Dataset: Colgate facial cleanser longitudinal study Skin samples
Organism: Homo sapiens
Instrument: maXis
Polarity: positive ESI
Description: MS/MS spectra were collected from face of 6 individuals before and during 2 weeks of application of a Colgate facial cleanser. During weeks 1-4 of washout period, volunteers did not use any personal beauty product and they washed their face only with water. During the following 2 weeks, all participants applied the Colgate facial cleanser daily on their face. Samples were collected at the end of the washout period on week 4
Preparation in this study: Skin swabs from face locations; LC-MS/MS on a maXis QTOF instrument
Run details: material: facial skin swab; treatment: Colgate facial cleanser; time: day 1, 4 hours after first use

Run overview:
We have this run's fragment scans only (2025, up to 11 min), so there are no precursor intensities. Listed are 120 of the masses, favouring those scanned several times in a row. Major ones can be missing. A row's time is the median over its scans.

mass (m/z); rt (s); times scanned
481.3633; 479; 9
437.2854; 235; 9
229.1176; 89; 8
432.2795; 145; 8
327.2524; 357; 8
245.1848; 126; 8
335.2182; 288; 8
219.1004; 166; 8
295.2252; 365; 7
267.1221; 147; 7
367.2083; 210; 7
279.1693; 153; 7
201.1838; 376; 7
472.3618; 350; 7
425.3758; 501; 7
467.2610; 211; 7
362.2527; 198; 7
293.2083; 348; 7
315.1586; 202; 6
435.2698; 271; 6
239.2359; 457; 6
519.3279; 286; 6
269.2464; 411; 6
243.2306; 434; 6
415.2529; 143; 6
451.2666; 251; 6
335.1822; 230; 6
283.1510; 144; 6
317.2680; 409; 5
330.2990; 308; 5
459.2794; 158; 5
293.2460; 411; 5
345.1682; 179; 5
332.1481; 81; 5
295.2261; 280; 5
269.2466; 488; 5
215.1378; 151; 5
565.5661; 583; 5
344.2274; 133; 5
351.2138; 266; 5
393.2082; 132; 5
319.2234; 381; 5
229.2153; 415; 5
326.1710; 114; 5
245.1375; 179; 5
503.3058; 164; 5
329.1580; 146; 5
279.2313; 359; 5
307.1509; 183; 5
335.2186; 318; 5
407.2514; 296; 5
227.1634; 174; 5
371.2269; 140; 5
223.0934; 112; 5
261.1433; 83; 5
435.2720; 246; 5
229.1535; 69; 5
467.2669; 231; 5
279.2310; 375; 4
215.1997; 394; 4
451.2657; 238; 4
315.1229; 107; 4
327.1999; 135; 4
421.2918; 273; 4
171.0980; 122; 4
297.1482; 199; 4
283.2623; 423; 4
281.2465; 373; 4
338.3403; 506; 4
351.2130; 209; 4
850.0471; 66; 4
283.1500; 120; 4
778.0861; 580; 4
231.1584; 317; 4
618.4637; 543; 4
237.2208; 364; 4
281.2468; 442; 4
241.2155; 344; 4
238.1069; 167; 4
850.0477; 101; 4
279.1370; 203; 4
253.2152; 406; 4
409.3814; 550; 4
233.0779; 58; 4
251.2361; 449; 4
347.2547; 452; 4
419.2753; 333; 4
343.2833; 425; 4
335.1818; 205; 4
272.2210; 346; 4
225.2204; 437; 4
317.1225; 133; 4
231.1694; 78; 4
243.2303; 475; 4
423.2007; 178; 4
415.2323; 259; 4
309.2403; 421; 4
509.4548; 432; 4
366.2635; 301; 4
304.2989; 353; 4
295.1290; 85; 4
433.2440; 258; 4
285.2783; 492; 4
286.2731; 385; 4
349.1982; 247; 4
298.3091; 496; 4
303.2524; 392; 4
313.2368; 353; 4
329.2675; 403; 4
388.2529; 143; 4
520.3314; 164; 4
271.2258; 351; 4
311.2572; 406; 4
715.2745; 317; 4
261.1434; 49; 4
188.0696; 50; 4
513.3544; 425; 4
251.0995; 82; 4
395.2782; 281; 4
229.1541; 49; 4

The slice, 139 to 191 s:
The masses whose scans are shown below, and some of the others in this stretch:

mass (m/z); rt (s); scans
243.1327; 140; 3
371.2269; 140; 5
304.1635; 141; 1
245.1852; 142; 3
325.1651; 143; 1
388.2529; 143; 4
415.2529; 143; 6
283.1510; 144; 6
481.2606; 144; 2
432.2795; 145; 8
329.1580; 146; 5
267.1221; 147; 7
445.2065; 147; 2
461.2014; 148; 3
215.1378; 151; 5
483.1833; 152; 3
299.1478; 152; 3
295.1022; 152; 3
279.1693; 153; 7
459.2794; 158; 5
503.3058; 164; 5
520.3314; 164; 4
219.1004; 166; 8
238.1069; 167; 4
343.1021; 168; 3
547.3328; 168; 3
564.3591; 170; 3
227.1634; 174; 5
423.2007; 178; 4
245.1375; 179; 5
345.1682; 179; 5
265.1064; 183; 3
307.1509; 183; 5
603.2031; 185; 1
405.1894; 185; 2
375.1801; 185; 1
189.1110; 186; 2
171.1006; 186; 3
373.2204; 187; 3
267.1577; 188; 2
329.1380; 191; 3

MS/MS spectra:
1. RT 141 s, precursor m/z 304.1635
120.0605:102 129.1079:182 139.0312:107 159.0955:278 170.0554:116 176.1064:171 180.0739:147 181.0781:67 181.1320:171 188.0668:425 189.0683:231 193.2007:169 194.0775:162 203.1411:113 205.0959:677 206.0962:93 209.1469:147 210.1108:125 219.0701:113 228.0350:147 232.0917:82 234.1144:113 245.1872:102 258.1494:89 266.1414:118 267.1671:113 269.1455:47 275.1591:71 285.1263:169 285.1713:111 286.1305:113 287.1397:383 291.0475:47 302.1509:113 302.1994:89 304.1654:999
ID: Ion formula C16H22N3O3+; adduct and structure open. This scan alone may not settle the call.

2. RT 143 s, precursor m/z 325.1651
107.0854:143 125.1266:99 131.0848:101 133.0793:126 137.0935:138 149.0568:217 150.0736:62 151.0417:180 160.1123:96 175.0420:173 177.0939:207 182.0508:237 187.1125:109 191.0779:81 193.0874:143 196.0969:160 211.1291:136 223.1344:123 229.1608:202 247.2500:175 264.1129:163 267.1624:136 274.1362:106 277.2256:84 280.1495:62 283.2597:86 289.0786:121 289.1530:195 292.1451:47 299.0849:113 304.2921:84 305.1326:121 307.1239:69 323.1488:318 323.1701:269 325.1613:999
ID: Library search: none. Formula: undetermined. Fragments with one fitting formula: 160.1123 C11H14N+, 107.0854 C8H11+.

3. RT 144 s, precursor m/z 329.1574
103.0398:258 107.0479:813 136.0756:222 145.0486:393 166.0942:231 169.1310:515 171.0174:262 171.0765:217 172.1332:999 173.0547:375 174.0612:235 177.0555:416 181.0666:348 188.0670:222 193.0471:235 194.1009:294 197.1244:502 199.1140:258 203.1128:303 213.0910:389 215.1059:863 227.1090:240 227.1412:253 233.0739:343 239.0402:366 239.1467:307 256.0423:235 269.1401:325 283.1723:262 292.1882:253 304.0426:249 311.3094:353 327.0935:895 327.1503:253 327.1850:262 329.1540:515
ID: Best ion formula, uncertain: C16H25O7+. This scan alone may not settle the call. Some main peaks are unassigned, so the spectrum may be mixed.

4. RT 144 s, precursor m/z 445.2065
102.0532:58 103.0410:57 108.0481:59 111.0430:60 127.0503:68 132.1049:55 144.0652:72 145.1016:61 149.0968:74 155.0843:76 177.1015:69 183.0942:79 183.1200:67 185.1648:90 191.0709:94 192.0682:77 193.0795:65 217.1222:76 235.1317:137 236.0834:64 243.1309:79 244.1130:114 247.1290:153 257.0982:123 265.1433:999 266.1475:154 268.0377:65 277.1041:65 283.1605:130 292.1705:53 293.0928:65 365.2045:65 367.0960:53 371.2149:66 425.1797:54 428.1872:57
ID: C21H33O10+; most likely C21H32O10 as [M+H]+. No structure assigned. Confidence 0.78.
Ranked candidates for C21H32O10 [M+H]+:
0.20 dihydrophaseic acid 4-O-glucoside, CC(C=CC1(O)C2(C)COC1(C)CC(OC1OC(CO)C(O)C(O)C1O)C2)=CC(=O)O
0.80 not listed
Peak formulas, by exact mass:
m/z 265.1433 C15H21O4+
m/z 235.1317 C14H19O3+
m/z 217.1222 C14H17O2+
m/z 191.0709 C11H11O3+
m/z 155.0843 C12H11+
m/z 149.0968 C10H13O+
m/z 145.1016 C11H13+
m/z 111.0430 C6H7O2+

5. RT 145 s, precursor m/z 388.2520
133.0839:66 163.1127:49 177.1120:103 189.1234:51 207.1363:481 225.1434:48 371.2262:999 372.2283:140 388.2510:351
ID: [M+NH4]+ of C16H34O9, probably Octaethylene glycol, OCCOCCOCCOCCOCCOCCOCCOCCO. Confidence 0.83. Likely class: Organooxygen compounds. This scan alone may not settle the call.
Ranked candidates for C16H34O9 [M+NH4]+:
0.83 Octaethylene glycol, OCCOCCOCCOCCOCCOCCOCCOCCO
0.17 not listed
Peak formulas, by exact mass:
m/z 388.2510 C16H38NO9+ (precursor)
m/z 371.2262 C16H35O9+
m/z 207.1363 C13H19O2+
m/z 177.1120 C8H17O4+ from *CCOCCOCCOCCO
m/z 163.1127 C11H15O+

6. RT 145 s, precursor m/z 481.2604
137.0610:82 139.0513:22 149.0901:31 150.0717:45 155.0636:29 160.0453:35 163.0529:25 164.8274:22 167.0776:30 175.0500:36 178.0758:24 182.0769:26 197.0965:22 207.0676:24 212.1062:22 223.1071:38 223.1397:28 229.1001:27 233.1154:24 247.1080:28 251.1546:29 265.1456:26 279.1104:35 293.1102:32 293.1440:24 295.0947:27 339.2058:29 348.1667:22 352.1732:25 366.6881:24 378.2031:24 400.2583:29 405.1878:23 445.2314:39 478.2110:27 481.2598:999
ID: Best ion formula, uncertain: C20H42NaO11+. Another ion of the same compound would help confirm this.

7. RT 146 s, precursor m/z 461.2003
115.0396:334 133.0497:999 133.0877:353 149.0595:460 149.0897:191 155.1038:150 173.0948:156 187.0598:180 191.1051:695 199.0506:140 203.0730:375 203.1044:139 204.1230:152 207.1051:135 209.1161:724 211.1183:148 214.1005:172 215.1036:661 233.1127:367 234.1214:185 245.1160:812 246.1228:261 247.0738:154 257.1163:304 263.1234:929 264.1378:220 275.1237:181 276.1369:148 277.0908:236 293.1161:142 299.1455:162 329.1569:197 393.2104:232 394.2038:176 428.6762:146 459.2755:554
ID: Ion formula C21H33O11+; adduct and structure open.

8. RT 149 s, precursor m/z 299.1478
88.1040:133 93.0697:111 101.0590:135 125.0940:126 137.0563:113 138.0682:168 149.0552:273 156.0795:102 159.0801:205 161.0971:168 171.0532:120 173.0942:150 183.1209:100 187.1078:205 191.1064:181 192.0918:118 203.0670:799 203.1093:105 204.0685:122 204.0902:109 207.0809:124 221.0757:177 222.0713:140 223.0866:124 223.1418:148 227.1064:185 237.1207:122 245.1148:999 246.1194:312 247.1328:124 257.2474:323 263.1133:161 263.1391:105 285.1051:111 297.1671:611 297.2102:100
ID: Best ion formula, uncertain: C15H23O6+. This scan alone may not settle the call. Some main peaks are unassigned, so the spectrum may be mixed.

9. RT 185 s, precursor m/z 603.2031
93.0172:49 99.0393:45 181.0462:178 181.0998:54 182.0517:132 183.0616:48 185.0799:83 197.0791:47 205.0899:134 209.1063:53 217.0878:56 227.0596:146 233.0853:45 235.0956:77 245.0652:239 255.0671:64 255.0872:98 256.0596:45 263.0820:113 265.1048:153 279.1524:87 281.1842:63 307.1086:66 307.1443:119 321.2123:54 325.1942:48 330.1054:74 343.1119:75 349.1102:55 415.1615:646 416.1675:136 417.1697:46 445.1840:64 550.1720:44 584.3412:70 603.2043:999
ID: Best ion formula, uncertain: C28H36NaO13+. Confidence 0.82.
Peak formulas, by exact mass:
m/z 603.2043 C28H36NaO13+ (precursor)
m/z 415.1615 C19H27O10+
m/z 343.1119 C17H20NaO6+
m/z 255.0872 C12H15O6+
m/z 245.0652 C10H13O7+
m/z 185.0799 C9H13O4+
m/z 183.0616 C7H12NaO4+
m/z 181.0462 C7H10NaO4+
m/z 93.0172 C2H5O4+

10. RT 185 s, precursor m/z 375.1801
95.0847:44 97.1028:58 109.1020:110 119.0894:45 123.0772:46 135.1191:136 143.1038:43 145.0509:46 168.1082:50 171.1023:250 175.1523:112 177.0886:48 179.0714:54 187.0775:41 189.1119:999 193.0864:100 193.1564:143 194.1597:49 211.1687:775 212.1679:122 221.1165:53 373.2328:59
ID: C21H27O6+; most likely C21H26O6 as [M+H]+. No structure assigned. This scan alone may not settle the call. Confidence 0.78.
Peak formulas, by exact mass:
m/z 221.1165 C13H17O3+
m/z 211.1687 C13H23O2+
m/z 193.0864 C11H13O3+
m/z 189.1119 C9H17O4+
m/z 179.0714 C10H11O3+
m/z 171.1023 C9H15O3+
m/z 109.1020 C8H13+
m/z 95.0847 C7H11+

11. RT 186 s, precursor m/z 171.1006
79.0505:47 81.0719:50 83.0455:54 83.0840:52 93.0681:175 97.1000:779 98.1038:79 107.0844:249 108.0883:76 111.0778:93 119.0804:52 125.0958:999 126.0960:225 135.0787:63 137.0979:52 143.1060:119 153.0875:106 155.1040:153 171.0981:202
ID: Ion formula C9H15O3+; adduct and structure open. This scan alone may not settle the call. Confidence 0.98.
Peak formulas, by exact mass:
m/z 143.1060 C8H15O2+
m/z 125.0958 C8H13O+
m/z 107.0844 C8H11+
m/z 97.1000 C7H13+

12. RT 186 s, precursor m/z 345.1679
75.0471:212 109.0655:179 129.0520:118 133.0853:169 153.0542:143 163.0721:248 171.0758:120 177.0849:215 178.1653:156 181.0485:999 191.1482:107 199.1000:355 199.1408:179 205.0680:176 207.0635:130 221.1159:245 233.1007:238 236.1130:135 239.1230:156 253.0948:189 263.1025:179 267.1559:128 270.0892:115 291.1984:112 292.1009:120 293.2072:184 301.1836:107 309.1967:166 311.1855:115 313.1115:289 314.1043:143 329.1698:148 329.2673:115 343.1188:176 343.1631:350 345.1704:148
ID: Ion formula C20H25O5+; adduct and structure open. This scan alone may not settle the call. Some main peaks are unassigned, so the spectrum may be mixed.

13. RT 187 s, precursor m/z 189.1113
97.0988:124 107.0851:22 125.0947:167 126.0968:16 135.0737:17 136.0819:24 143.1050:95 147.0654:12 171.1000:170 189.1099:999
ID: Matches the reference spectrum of Azelaic acid. Formula C9H16O4, ion [M+H]+, structure O=C(O)CCCCCCCC(=O)O. Lipid shorthand: FA 9:1;O2. Class: Lipids and lipid-like molecules > Fatty Acyls.
Peak formulas, by exact mass:
m/z 189.1099 C9H17O4+ (precursor)
m/z 171.1000 C9H15O3+
m/z 125.0947 C8H13O+
m/z 107.0851 C8H11+

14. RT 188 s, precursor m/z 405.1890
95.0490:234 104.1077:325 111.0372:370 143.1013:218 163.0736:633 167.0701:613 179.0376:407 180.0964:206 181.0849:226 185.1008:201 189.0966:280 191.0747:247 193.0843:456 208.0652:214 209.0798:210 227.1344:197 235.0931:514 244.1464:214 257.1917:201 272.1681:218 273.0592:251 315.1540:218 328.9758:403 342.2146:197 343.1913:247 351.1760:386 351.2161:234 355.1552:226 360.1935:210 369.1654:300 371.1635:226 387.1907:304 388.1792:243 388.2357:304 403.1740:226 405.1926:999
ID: Best ion formula, uncertain: C22H29O7+. Some main peaks are unassigned, so the spectrum may be mixed.

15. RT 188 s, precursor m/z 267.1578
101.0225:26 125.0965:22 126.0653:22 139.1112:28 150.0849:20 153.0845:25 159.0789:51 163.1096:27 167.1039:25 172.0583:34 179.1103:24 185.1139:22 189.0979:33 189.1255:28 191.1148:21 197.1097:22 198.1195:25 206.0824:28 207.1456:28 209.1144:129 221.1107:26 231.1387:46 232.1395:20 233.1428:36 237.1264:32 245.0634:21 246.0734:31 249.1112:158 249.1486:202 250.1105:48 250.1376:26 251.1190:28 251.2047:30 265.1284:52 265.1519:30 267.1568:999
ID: C15H23O4+; most likely C15H22O4 as [M+H]+. No structure assigned.

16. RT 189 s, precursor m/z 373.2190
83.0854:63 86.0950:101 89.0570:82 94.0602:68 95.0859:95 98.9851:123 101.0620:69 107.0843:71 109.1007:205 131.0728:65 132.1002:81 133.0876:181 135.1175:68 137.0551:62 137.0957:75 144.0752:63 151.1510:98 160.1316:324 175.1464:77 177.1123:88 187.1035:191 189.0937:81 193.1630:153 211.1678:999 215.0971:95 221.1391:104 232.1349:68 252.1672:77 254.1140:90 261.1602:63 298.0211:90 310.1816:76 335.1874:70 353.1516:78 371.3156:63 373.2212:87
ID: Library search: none. Formula: undetermined. Losses from the precursor: C6H10O5 to 211.1678. Fragments with one fitting formula: 144.0752 C5H10N3O2+, 135.1175 C10H15+, 109.1007 C8H13+, 95.0859 C7H11+, 86.0950 C5H12N+, 83.0854 C6H11+.

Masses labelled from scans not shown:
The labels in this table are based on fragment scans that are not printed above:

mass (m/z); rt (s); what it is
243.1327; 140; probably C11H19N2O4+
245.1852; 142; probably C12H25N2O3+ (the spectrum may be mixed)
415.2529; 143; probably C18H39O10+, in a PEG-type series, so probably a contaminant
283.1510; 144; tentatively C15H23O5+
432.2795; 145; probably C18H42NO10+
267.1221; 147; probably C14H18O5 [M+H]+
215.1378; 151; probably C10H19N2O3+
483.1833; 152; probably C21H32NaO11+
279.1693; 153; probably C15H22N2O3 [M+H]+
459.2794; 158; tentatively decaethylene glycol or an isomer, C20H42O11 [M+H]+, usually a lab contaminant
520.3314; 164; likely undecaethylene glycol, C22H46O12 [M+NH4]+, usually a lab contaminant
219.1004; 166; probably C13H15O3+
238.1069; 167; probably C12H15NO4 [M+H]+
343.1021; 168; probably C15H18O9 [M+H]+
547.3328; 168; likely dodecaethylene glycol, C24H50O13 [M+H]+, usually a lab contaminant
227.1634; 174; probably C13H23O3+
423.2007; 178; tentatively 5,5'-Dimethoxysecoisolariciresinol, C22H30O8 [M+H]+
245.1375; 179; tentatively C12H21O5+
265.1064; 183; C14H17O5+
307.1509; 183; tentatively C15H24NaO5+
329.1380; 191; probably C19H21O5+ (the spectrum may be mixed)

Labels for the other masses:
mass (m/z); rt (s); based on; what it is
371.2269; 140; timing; probably [M+H]+ of the molecule that gives 388.2529 (likely Octaethylene glycol), usually a lab contaminant
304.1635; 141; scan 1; probably C16H22N3O3+
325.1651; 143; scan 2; unlabelled
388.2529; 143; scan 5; likely Octaethylene glycol, C16H34O9 [M+NH4]+, usually a lab contaminant
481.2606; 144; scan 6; tentatively C20H42NaO11+
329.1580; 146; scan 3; tentatively C16H25O7+ (the spectrum may be mixed)
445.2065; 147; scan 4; probably C21H32O10 [M+H]+
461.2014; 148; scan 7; probably C21H33O11+
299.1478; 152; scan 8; tentatively C15H23O6+ (the spectrum may be mixed)
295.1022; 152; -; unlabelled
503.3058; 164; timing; probably [M+H]+ of the molecule that gives 520.3314 (likely undecaethylene glycol), usually a lab contaminant
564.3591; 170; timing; probably [M+NH4]+ of the molecule that gives 547.3328 (likely dodecaethylene glycol), usually a lab contaminant
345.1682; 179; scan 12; probably C20H25O5+ (the spectrum may be mixed)
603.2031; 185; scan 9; tentatively C28H36NaO13+
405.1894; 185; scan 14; tentatively C22H29O7+ (the spectrum may be mixed)
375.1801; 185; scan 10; probably C21H26O6 [M+H]+
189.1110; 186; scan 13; putatively Azelaic acid, C9H16O4 [M+H]+
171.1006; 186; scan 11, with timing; probably [M+H-H2O]+ of the molecule that gives 189.1110 (putatively Azelaic acid)
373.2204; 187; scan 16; unlabelled
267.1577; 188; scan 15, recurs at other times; probably C15H22O4 [M+H]+ (perhaps background, or a peak's tail)

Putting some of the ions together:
- At 143 s, 2 masses probably come from one molecule, likely Octaethylene glycol (C16H34O9), usually a lab contaminant: 388.2529 [M+NH4]+ and 371.2269 [M+H]+.
- At 164 s, 2 masses probably come from one molecule, likely undecaethylene glycol (C22H46O12), usually a lab contaminant: 520.3314 [M+NH4]+ and 503.3058 [M+H]+.
- At 168 s, 2 masses probably come from one molecule, likely dodecaethylene glycol (C24H50O13), usually a lab contaminant: 547.3328 [M+H]+ and 564.3591 [M+NH4]+.
- At 186 s, 2 masses probably come from one molecule, putatively Azelaic acid (C9H16O4): 189.1110 [M+H]+ and 171.1006 [M+H-H2O]+.